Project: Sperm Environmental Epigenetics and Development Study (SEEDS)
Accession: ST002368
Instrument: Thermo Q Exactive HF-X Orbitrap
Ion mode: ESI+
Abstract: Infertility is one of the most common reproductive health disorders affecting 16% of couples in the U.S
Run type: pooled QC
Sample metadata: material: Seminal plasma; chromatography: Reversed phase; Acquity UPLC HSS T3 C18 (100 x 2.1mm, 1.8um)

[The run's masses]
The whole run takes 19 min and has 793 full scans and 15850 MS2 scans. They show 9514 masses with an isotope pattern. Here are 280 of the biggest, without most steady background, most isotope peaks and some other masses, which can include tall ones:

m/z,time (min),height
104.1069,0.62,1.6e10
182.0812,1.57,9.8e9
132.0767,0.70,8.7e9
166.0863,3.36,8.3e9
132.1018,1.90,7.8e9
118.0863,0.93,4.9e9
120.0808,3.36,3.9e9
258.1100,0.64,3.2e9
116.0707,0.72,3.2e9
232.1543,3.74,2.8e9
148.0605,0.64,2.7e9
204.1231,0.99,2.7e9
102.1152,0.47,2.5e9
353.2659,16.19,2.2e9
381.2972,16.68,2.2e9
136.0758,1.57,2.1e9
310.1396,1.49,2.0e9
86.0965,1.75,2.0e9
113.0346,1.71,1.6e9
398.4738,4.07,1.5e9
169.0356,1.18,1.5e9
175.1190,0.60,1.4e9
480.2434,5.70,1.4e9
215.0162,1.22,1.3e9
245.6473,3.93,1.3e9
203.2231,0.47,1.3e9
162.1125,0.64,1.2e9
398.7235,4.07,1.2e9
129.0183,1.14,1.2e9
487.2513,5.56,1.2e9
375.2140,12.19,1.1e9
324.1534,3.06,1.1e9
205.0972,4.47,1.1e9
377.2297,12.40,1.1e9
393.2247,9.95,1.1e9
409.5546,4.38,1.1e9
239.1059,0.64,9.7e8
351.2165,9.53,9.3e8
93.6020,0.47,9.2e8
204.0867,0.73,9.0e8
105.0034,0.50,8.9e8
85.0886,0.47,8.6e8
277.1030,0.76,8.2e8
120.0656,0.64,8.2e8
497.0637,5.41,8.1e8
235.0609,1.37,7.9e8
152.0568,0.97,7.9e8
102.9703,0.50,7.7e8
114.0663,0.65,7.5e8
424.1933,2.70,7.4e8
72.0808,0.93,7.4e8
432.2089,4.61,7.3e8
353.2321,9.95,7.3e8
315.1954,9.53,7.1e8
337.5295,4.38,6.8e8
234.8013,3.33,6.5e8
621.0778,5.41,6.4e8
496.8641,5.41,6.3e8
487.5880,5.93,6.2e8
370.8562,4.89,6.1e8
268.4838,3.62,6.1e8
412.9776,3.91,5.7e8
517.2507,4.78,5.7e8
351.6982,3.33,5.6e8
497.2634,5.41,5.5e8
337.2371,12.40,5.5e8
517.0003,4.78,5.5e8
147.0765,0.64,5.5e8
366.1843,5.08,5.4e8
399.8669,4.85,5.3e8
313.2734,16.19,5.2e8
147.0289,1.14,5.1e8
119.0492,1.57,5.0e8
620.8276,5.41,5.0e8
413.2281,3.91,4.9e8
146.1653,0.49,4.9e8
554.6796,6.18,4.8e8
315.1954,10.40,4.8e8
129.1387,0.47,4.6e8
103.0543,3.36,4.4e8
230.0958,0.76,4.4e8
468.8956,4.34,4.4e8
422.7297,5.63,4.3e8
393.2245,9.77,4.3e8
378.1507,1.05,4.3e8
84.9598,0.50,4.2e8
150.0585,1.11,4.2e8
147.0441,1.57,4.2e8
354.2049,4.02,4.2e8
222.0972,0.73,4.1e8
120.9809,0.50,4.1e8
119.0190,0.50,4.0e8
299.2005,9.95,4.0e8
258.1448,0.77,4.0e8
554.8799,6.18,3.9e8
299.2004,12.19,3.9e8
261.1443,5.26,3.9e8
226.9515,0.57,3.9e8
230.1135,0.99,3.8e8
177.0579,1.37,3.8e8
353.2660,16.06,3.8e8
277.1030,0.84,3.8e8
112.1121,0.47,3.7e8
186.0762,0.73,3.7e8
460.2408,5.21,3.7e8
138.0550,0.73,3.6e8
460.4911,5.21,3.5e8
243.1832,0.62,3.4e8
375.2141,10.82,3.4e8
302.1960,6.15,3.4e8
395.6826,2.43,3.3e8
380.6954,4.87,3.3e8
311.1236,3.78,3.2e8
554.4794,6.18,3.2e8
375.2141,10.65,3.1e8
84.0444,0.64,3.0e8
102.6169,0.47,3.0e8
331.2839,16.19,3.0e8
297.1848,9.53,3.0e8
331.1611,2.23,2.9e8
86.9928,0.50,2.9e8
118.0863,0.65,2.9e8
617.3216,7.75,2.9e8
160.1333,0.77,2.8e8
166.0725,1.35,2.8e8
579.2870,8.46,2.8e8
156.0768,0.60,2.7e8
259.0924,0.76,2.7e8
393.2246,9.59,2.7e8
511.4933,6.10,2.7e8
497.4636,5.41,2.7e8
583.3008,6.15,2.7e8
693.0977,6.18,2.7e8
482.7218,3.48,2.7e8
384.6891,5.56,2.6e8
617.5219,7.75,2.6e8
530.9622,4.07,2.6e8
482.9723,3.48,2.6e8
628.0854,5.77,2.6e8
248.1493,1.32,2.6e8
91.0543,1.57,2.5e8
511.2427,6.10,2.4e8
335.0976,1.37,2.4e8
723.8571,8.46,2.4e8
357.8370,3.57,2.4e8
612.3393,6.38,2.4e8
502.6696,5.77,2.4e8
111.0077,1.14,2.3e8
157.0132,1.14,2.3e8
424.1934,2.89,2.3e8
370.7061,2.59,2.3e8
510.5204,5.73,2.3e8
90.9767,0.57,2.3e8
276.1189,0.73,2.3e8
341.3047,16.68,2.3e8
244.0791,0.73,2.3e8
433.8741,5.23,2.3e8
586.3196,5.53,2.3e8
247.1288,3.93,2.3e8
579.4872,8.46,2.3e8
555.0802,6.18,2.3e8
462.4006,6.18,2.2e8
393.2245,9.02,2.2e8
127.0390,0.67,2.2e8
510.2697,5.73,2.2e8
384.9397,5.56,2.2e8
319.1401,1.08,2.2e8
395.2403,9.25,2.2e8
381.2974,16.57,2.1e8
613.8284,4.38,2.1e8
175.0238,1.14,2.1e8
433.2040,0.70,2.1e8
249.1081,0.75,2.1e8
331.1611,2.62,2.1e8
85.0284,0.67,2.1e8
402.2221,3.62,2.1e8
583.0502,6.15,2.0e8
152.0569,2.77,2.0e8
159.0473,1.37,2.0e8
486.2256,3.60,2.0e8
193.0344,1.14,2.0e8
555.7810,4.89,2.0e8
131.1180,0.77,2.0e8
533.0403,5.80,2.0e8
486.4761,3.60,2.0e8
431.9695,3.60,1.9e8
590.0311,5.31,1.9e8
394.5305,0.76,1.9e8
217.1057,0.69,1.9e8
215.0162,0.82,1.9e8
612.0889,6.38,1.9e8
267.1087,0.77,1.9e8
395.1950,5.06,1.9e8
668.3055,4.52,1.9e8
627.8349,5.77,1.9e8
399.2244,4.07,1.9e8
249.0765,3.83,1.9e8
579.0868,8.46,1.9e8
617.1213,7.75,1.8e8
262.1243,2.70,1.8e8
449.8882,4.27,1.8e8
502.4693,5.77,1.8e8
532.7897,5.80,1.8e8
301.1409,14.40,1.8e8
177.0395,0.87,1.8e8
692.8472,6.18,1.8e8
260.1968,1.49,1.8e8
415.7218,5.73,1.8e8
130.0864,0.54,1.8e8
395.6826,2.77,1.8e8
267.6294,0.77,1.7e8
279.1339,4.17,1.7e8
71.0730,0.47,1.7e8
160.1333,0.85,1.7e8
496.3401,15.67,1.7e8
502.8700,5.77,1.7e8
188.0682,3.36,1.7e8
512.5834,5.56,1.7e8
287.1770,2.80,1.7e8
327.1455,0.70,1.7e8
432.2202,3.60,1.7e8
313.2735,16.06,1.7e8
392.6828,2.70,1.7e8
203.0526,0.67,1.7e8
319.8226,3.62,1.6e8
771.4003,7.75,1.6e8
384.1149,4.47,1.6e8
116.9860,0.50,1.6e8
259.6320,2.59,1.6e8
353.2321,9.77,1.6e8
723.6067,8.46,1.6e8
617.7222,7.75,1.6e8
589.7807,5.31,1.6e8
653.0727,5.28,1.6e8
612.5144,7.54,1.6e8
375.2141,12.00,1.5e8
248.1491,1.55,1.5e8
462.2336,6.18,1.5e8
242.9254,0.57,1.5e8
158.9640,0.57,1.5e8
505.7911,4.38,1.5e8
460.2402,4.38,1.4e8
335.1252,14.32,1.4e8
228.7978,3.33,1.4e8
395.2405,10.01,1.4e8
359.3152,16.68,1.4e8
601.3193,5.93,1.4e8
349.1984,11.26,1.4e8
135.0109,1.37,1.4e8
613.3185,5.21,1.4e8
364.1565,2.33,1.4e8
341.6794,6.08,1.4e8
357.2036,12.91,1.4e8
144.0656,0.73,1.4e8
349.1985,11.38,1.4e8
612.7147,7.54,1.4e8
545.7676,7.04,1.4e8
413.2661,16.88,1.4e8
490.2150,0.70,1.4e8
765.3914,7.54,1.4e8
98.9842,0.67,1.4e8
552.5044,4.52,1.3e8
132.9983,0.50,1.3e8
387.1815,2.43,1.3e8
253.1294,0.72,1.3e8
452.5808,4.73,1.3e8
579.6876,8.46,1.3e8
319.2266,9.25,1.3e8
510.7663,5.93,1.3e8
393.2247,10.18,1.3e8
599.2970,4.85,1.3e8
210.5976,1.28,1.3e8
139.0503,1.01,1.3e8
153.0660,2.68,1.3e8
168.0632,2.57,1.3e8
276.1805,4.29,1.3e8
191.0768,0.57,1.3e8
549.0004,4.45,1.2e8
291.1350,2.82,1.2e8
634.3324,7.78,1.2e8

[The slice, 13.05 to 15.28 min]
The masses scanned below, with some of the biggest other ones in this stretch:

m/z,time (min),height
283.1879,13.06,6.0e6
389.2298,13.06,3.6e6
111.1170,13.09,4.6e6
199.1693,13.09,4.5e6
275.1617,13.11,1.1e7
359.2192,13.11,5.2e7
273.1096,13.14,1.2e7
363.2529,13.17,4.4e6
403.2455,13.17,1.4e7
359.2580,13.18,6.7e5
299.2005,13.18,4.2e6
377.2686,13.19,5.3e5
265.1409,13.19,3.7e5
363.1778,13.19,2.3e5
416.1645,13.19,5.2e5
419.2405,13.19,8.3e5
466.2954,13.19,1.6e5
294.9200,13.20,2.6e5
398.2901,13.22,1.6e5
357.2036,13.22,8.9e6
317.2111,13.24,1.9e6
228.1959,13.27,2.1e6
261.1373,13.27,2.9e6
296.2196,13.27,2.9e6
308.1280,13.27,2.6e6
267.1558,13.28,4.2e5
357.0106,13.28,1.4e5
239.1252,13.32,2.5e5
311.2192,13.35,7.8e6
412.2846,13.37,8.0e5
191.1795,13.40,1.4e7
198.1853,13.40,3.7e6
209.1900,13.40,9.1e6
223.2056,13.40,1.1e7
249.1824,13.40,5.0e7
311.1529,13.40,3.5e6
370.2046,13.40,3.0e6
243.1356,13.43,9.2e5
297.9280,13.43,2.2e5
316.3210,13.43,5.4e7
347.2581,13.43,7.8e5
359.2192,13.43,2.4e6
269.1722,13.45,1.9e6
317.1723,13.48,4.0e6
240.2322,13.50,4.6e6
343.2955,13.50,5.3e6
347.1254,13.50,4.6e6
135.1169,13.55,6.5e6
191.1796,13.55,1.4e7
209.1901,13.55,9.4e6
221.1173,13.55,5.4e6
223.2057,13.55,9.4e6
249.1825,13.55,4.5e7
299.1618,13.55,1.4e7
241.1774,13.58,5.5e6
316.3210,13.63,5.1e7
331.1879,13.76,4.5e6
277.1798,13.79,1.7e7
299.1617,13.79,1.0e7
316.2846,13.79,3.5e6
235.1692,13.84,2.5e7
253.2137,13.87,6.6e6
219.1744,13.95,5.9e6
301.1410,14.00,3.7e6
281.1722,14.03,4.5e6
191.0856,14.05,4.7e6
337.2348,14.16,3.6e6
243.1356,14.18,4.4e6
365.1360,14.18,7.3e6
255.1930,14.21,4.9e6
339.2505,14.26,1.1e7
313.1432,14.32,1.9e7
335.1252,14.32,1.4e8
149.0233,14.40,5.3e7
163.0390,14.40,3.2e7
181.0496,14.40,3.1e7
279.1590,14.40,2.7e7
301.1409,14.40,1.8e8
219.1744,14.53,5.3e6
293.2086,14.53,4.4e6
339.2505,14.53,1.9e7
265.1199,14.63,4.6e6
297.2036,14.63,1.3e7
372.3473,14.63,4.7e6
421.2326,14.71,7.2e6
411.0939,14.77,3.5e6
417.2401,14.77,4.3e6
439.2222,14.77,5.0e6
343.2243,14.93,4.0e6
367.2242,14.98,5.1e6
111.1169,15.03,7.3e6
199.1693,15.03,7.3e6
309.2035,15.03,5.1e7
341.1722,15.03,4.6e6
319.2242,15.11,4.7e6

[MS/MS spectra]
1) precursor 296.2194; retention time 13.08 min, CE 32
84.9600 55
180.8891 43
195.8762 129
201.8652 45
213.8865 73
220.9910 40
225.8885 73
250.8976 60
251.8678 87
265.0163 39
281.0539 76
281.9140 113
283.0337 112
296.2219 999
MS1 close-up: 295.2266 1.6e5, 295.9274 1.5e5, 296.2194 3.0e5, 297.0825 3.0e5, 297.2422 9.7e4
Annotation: Likely inorganic or metal-containing ion.

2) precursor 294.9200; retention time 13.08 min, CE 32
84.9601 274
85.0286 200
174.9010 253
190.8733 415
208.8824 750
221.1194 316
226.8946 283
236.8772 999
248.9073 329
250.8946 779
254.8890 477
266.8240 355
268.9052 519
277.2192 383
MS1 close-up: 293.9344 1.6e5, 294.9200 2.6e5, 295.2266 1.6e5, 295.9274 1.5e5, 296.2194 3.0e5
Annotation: Likely inorganic or metal-containing ion. The spectrum may be mixed.

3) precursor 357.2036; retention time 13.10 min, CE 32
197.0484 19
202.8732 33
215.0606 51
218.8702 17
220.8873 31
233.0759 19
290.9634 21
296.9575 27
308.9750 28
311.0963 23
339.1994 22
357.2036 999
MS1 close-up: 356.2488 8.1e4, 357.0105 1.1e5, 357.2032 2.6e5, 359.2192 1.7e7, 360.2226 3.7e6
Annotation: Ion formula probably C20H30NaO4+. This scan alone may not settle the call.

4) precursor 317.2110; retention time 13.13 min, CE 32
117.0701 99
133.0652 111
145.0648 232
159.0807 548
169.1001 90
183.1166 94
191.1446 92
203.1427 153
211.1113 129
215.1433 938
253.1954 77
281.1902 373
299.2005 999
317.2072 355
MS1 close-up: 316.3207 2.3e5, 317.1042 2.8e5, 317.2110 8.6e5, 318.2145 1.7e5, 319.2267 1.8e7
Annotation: Ion formula C20H29O3+; adduct and structure open.
Assigned peaks: 299.2005 C20H27O2+ (loss of H2O); 281.1902 C20H25O+ (loss of 2 H2O); 253.1954 C19H25+ (loss of CH2O2 + H2O); 215.1433 C15H19O+; 203.1427 C14H19O+; 183.1166 C14H15+; 159.0807 C11H11O+; 145.0648 C10H9O+; 133.0652 C9H9O+; 117.0701 C9H9+

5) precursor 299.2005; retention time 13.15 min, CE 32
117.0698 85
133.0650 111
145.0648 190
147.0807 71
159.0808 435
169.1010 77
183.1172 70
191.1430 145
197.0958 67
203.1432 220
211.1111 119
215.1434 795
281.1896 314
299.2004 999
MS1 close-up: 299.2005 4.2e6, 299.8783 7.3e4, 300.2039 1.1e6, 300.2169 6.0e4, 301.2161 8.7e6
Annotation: Ion formula C20H27O2+; adduct and structure open.
Assigned peaks: 299.2004 precursor; 281.1896 C20H25O+ (loss of H2O); 215.1434 C15H19O+ (loss of C5H8O); 211.1111 C15H15O+ (loss of C5H12O); 203.1432 C14H19O+ (loss of C6H8O); 197.0958 C14H13O+; 191.1430 C13H19O+; 183.1172 C14H15+; 169.1010 C13H13+; 159.0808 C11H11O+; 147.0807 C10H11O+; 145.0648 C10H9O+; 133.0650 C9H9O+; 117.0698 C9H9+

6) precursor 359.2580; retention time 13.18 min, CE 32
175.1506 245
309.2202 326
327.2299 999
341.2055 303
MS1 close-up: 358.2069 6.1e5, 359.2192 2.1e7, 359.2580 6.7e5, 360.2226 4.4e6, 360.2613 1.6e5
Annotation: Ion formula C23H35O3+; adduct and structure open. This scan alone may not settle the call. The spectrum may be mixed.

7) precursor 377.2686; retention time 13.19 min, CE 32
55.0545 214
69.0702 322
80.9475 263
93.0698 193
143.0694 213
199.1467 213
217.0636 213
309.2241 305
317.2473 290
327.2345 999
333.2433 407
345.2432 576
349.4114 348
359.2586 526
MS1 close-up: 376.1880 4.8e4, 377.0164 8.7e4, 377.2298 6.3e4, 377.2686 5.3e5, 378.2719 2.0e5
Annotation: Ion formula probably C23H37O4+.
Assigned peaks: 359.2586 C23H35O3+ (loss of H2O); 345.2432 C22H33O3+ (loss of CH4O); 333.2433 C21H33O3+ (loss of C2H4O); 317.2473 C21H33O2+ (loss of C2H4O2); 143.0694 C7H11O3+; 93.0698 C7H9+; 69.0702 C5H9+; 55.0545 C4H7+

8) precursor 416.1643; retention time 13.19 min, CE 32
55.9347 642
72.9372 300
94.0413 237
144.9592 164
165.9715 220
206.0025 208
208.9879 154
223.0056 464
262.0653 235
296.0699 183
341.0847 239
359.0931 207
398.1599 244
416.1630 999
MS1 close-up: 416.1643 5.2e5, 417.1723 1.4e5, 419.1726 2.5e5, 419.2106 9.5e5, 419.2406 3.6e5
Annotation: Likely iron adduct ion: FeC14H36N2O6S+.

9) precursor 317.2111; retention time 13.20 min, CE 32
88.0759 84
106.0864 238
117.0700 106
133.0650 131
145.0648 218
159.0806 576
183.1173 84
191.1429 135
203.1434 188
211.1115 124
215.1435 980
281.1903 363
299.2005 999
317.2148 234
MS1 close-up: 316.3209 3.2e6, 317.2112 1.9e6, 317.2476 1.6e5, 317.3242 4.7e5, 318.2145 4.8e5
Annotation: Ion formula C20H29O3+; adduct and structure open.
Assigned peaks: 317.2148 precursor; 299.2005 C20H27O2+ (loss of H2O); 281.1903 C20H25O+ (loss of 2 H2O); 215.1435 C15H19O+; 203.1434 C14H19O+; 191.1429 C13H19O+; 183.1173 C14H15+; 159.0806 C11H11O+; 145.0648 C10H9O+; 133.0650 C9H9O+; 117.0700 C9H9+

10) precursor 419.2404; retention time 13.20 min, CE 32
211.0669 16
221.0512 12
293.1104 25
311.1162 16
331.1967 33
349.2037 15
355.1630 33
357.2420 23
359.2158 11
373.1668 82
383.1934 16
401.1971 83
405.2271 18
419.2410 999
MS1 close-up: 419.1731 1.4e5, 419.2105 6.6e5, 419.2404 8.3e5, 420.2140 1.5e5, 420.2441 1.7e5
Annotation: Ion formula probably C22H36NaO6+. This ion alone may not settle the call.

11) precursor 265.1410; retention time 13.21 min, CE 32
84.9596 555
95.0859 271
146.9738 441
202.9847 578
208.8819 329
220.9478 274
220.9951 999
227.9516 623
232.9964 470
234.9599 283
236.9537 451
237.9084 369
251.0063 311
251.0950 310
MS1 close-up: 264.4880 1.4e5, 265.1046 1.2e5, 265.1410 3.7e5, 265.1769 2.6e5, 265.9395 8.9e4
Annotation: Low-mass fragments fit 95.0859 C7H11+. The spectrum may be mixed.

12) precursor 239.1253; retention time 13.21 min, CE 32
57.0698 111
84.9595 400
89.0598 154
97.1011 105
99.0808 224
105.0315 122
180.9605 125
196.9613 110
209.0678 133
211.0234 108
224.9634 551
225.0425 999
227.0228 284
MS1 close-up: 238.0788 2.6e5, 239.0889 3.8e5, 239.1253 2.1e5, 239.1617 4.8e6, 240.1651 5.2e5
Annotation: Likely metal adduct ion. The spectrum may be mixed.

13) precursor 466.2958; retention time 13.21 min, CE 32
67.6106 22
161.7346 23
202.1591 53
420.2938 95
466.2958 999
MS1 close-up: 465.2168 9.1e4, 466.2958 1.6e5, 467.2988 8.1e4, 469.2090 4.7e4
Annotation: Ion formula C29H40NO4+; adduct and structure open. This scan alone may not settle the call.

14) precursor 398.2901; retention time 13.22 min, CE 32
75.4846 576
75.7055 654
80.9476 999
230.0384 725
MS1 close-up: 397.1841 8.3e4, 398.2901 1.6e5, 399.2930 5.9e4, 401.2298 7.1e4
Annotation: Ion formula probably C22H40NO5+. This ion alone may not settle the call. Some main peaks are unassigned, so the spectrum may be mixed.

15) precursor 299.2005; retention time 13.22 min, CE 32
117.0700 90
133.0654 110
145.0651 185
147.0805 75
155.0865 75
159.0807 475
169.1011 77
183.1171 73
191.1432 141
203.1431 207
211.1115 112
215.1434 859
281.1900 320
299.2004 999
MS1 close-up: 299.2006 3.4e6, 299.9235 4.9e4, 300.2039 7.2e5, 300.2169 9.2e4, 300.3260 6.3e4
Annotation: Ion formula C20H27O2+; adduct and structure open.
Assigned peaks: 299.2004 precursor; 281.1900 C20H25O+ (loss of H2O); 215.1434 C15H19O+ (loss of C5H8O); 211.1115 C15H15O+ (loss of C5H12O); 203.1431 C14H19O+ (loss of C6H8O); 191.1432 C13H19O+; 183.1171 C14H15+; 169.1011 C13H13+; 159.0807 C11H11O+; 155.0865 C12H11+; 147.0805 C10H11O+; 145.0651 C10H9O+; 133.0654 C9H9O+; 117.0700 C9H9+

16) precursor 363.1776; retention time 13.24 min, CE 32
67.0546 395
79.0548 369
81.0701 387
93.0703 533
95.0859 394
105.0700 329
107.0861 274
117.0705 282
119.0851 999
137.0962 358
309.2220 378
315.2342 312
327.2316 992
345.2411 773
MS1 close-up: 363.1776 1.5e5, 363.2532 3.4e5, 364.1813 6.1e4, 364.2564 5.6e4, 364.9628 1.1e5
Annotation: Low-mass fragments fit 137.0962 C9H13O+, 119.0851 C9H11+, 117.0705 C9H9+, 107.0861 C8H11+, 105.0700 C8H9+, 95.0859 C7H11+, 93.0703 C7H9+, 81.0701 C6H9+, 79.0548 C6H7+, 67.0546 C5H7+. The spectrum may be mixed.

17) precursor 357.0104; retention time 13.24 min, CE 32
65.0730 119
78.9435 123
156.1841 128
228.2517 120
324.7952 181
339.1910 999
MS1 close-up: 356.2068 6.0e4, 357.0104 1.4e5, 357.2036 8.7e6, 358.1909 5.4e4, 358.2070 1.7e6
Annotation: Likely inorganic or metal-containing ion. This scan alone may not settle the call. The spectrum may be mixed.

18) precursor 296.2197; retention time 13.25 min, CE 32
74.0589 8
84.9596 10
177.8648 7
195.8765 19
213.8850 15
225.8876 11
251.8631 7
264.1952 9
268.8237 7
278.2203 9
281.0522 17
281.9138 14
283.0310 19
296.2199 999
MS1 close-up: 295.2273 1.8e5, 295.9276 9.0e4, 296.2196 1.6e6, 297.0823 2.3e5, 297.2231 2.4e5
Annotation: Likely inorganic or metal-containing ion.

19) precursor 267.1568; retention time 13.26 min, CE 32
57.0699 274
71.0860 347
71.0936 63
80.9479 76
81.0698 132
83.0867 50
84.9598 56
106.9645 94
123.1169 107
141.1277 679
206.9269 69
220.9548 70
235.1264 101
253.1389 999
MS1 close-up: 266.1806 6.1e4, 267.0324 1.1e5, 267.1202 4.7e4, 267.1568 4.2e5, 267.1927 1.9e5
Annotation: Low-mass fragments fit 141.1277 C9H17O+, 123.1169 C9H15+, 81.0698 C6H9+, 71.0860 C5H11+, 57.0699 C4H9+. The spectrum may be mixed.

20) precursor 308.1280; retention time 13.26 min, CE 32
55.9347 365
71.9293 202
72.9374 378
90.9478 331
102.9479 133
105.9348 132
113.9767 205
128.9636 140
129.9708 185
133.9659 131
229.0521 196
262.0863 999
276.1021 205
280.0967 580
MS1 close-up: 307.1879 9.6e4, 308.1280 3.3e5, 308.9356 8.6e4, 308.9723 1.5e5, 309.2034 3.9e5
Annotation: Likely iron adduct ion: FeC12H28O5+.

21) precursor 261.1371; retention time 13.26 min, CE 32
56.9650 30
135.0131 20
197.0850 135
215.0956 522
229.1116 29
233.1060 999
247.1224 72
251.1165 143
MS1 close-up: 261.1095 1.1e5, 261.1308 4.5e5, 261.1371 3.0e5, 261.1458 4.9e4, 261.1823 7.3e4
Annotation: Likely metal adduct ion. The spectrum may be mixed.

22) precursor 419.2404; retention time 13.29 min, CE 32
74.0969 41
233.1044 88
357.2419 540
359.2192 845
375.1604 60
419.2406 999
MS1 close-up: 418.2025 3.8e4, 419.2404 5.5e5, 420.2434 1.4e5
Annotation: Ion formula C22H36NaO6+; adduct and structure open.
Assigned peaks: 419.2406 precursor; 359.2192 C20H32NaO4+ (loss of C2H4O2)

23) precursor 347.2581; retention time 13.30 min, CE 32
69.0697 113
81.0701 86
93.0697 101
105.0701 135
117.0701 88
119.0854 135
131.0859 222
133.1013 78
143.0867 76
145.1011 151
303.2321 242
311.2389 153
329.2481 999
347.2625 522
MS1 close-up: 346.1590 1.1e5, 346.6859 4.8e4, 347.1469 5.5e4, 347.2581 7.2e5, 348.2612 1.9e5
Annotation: Level 3: related to the [M+H-H2O]+ ion of Prostaglandin A1, CCCCCC(O)C=CC1C=CC(=O)C1CCCCCCC(=O)O, with +C2H4 (+28.0313 Da). That gives C22H35O3+. Treat the relationship as a lead only.
Assigned peaks: 347.2625 precursor; 329.2481 C22H33O2+ (loss of H2O); 145.1011 C11H13+; 133.1013 C10H13+; 131.0859 C10H11+; 119.0854 C9H11+; 117.0701 C9H9+; 105.0701 C8H9+; 93.0697 C7H9+; 81.0701 C6H9+; 69.0697 C5H9+

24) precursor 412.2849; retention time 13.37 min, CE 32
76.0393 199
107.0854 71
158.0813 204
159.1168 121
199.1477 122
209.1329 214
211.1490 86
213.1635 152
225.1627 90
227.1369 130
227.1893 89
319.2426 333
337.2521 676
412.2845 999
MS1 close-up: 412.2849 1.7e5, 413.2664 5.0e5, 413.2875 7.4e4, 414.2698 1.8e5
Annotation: Ion formula C26H38NO3+; adduct and structure open. Class: Steroids and steroid derivatives. Possibly formed in the source.
Assigned peaks: 412.2845 precursor; 337.2521 C24H33O+ (loss of C2H5NO2); 319.2426 C24H31+ (loss of C2H7NO3); 213.1635 C16H21+; 211.1490 C16H19+; 209.1329 C16H17+; 199.1477 C15H19+; 159.1168 C12H15+; 158.0813 C7H12NO3+; 107.0854 C8H11+; 76.0393 C2H6NO2+

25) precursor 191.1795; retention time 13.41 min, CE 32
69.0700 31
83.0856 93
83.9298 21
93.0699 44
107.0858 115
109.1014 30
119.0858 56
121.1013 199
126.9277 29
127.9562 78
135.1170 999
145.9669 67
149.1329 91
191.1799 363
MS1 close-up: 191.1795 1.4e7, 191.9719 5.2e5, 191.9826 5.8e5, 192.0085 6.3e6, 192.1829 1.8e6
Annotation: Ion formula C14H23+; adduct and structure open.
Assigned peaks: 191.1799 precursor; 149.1329 C11H17+ (loss of C3H6); 135.1170 C10H15+ (loss of C4H8); 121.1013 C9H13+ (loss of C5H10); 119.0858 C9H11+ (loss of C5H12); 107.0858 C8H11+ (loss of C6H12); 93.0699 C7H9+ (loss of C7H14); 83.0856 C6H11+

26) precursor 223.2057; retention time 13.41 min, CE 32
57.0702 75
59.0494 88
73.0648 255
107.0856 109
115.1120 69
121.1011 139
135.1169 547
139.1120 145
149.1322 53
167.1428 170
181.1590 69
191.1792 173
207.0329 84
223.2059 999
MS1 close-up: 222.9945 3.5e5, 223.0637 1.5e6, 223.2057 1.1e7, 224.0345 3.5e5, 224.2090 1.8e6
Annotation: Ion formula C15H27O+; adduct and structure open.
Assigned peaks: 223.2059 precursor; 191.1792 C14H23+ (loss of CH4O); 181.1590 C12H21O+ (loss of C3H6); 167.1428 C11H19O+ (loss of C4H8); 149.1322 C11H17+ (loss of C4H10O); 139.1120 C9H15O+ (loss of C6H12); 135.1169 C10H15+ (loss of C5H12O); 121.1011 C9H13+; 115.1120 C7H15O+; 107.0856 C8H11+; 73.0648 C4H9O+; 59.0494 C3H7O+; 57.0702 C4H9+

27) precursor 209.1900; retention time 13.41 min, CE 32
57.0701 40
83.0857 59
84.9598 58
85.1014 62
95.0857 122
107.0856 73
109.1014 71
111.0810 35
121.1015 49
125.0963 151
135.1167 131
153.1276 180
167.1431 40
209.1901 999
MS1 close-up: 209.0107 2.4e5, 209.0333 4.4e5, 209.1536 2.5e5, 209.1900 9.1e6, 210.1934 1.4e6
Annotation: Ion formula C14H25O+; adduct and structure open.
Assigned peaks: 209.1901 precursor; 167.1431 C11H19O+ (loss of C3H6); 153.1276 C10H17O+ (loss of C4H8); 135.1167 C10H15+ (loss of C4H10O); 125.0963 C8H13O+ (loss of C6H12); 121.1015 C9H13+ (loss of C5H12O); 111.0810 C7H11O+ (loss of C7H14); 109.1014 C8H13+; 107.0856 C8H11+; 95.0857 C7H11+; 85.1014 C6H13+; 83.0857 C6H11+; 57.0701 C4H9+

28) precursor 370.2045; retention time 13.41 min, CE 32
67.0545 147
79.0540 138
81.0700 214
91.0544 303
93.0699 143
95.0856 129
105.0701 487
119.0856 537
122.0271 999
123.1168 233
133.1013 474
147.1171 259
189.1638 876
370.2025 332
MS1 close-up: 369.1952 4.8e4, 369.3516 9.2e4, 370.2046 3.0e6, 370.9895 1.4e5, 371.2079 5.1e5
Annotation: C19H32NO4S+; most likely C19H31NO4S as [M+H]+. No structure assigned.
Possible structures for C19H31NO4S [M+H]+ (probability): CCCCCCCC=CC=CC=CC(CC(=O)O)SCC(N)C(=O)O (in silico) 0.14; not listed 0.86
Assigned peaks: 370.2025 precursor; 189.1638 C14H21+; 147.1171 C11H15+; 133.1013 C10H13+; 123.1168 C9H15+; 122.0271 C3H8NO2S+; 119.0856 C9H11+; 105.0701 C8H9+; 95.0856 C7H11+; 93.0699 C7H9+; 91.0544 C7H7+; 81.0700 C6H9+; 79.0540 C6H7+; 67.0545 C5H7+

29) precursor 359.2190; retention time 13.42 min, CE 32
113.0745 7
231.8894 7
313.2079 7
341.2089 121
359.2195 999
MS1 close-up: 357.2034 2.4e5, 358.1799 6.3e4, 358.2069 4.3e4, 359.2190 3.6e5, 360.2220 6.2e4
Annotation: Ion formula C20H32NaO4+; adduct and structure open.
Assigned peaks: 359.2195 precursor; 341.2089 C20H30NaO3+ (loss of H2O)

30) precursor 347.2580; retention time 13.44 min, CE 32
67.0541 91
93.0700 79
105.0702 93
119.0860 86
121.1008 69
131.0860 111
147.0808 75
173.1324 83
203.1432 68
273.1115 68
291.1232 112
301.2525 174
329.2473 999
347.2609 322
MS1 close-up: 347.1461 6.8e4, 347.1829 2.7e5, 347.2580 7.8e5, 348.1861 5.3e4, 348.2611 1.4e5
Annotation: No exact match. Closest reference: Prostaglandin A1, CCCCCC(O)C=CC1C=CC(=O)C1CCCCCCC(=O)O ([M+H-H2O]+ 319.2268), shifted by +28.0313 (+C2H4). That gives C22H35O3+. The scaffold is a hypothesis.
Assigned peaks: 347.2609 precursor; 329.2473 C22H33O2+ (loss of H2O); 301.2525 C21H33O+ (loss of CH2O2); 203.1432 C14H19O+; 173.1324 C13H17+; 147.0808 C10H11O+; 131.0860 C10H11+; 121.1008 C9H13+; 119.0860 C9H11+; 105.0702 C8H9+; 93.0700 C7H9+; 67.0541 C5H7+

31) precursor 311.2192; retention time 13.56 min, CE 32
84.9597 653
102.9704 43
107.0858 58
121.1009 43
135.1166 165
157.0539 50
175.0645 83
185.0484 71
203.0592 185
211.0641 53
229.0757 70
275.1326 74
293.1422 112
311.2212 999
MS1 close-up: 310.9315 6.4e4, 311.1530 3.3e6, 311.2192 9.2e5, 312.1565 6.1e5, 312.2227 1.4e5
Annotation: Low-mass fragments fit 107.0858 C8H11+. The spectrum may be mixed.

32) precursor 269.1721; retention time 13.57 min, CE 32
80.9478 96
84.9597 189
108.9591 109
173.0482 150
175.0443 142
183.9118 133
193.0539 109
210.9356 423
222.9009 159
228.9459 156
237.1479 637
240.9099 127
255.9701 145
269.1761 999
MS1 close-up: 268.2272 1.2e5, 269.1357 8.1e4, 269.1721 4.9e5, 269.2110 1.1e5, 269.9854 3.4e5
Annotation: No confident match or formula.

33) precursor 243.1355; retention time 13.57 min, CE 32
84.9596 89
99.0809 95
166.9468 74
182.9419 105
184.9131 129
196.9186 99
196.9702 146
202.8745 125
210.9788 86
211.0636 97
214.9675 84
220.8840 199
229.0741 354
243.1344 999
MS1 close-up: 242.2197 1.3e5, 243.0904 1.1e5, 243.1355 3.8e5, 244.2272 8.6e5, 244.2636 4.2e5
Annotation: Low-mass fragments fit 99.0809 C6H11O+. The spectrum may be mixed.

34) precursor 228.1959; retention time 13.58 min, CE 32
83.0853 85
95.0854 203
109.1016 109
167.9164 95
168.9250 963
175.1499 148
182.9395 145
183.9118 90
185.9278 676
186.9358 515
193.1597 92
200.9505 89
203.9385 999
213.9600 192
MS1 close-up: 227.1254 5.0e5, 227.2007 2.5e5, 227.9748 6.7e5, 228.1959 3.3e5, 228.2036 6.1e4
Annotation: Ion formula probably C13H26NO2+. This spectrum alone may not be enough to confirm it. Some main peaks are unassigned, so the spectrum may be mixed. The spectrum may be mixed.

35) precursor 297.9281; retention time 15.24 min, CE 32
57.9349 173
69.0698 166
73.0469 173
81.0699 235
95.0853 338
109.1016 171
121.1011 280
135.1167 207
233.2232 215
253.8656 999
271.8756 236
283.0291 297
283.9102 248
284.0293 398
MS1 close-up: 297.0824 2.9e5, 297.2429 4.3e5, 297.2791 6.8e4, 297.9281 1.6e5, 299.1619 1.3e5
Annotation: Low-mass fragments fit 95.0853 C7H11+, 81.0699 C6H9+, 69.0698 C5H9+. The spectrum may be mixed.

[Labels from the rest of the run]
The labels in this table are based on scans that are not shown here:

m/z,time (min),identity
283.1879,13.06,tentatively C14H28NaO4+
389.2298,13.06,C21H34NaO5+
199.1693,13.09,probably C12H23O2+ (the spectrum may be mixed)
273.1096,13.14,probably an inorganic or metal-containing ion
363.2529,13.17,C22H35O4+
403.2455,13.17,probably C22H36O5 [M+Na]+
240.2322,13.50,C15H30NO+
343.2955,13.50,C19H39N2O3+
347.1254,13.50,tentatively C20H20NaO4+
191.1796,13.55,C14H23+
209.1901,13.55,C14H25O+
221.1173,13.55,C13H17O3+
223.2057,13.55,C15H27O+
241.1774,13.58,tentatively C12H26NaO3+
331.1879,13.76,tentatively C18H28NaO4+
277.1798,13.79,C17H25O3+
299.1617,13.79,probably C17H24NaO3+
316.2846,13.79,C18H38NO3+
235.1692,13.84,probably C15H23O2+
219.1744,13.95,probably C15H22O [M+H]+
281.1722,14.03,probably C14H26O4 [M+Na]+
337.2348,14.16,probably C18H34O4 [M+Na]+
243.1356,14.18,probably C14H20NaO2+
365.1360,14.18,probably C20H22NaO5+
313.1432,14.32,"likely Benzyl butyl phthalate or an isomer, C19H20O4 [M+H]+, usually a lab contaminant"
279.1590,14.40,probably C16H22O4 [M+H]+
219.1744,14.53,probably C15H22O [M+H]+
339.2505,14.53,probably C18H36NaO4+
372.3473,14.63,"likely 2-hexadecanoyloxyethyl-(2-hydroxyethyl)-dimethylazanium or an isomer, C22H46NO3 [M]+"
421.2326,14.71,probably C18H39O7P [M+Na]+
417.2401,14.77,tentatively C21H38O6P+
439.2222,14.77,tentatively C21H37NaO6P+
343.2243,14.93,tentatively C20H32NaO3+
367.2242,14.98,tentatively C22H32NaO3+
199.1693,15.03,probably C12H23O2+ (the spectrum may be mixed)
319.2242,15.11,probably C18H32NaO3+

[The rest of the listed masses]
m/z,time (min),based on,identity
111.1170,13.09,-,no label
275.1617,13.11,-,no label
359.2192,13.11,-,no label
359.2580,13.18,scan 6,probably C23H35O3+ (the spectrum may be mixed)
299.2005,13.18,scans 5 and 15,C20H27O2+
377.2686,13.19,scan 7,tentatively C23H37O4+
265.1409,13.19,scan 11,no label
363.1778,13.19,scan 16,no label
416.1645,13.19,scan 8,probably an iron adduct ion
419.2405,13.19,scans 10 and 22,tentatively C22H36NaO6+
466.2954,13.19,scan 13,probably C29H40NO4+
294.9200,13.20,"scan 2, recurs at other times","probably an inorganic or metal-containing ion (perhaps background, or a peak's tail)"
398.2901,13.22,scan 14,tentatively C22H40NO5+ (the spectrum may be mixed)
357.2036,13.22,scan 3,tentatively C20H30NaO4+
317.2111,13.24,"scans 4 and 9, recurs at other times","C20H29O3+ (perhaps background, or a peak's tail)"
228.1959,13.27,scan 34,tentatively C13H26NO2+ (the spectrum may be mixed)
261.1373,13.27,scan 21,probably a metal adduct ion
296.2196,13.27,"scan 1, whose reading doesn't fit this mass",no label
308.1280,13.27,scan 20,probably an iron adduct ion
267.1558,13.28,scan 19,no label
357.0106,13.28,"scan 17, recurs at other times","probably an inorganic or metal-containing ion (perhaps background, or a peak's tail)"
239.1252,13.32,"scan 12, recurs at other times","probably a metal adduct ion (perhaps background, or a peak's tail)"
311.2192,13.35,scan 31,no label
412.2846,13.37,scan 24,C26H38NO3+
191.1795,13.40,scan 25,C14H23+
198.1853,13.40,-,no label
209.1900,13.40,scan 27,C14H25O+
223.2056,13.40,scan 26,C15H27O+
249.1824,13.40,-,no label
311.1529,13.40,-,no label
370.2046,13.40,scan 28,probably C19H31NO4S [M+H]+
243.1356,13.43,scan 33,no label
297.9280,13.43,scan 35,no label
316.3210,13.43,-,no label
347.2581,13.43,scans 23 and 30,C22H35O3+
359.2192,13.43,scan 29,C20H32NaO4+
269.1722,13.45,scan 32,no label
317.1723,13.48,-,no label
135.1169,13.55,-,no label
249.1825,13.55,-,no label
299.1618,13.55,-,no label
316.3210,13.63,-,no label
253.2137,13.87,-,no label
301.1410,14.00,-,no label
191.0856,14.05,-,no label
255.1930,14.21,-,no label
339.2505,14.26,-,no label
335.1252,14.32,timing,"probably [M+Na]+ of the molecule that gives 313.1432 (likely Benzyl butyl phthalate or an isomer), usually a lab contaminant"
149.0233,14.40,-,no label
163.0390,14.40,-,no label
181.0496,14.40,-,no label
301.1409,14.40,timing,probably [M+Na]+ of the molecule that gives 279.1590 (C16H22O4)
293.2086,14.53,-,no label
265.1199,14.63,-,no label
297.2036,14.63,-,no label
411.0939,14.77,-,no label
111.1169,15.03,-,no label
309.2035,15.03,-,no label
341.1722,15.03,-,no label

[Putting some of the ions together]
- At 14.32 min, 2 masses probably come from one molecule, likely Benzyl butyl phthalate or an isomer (C19H20O4), usually a lab contaminant: 313.1432 [M+H]+ and 335.1252 [M+Na]+.
- At 14.40 min, 2 masses probably come from one molecule, C16H22O4: 279.1590 [M+H]+ and 301.1409 [M+Na]+.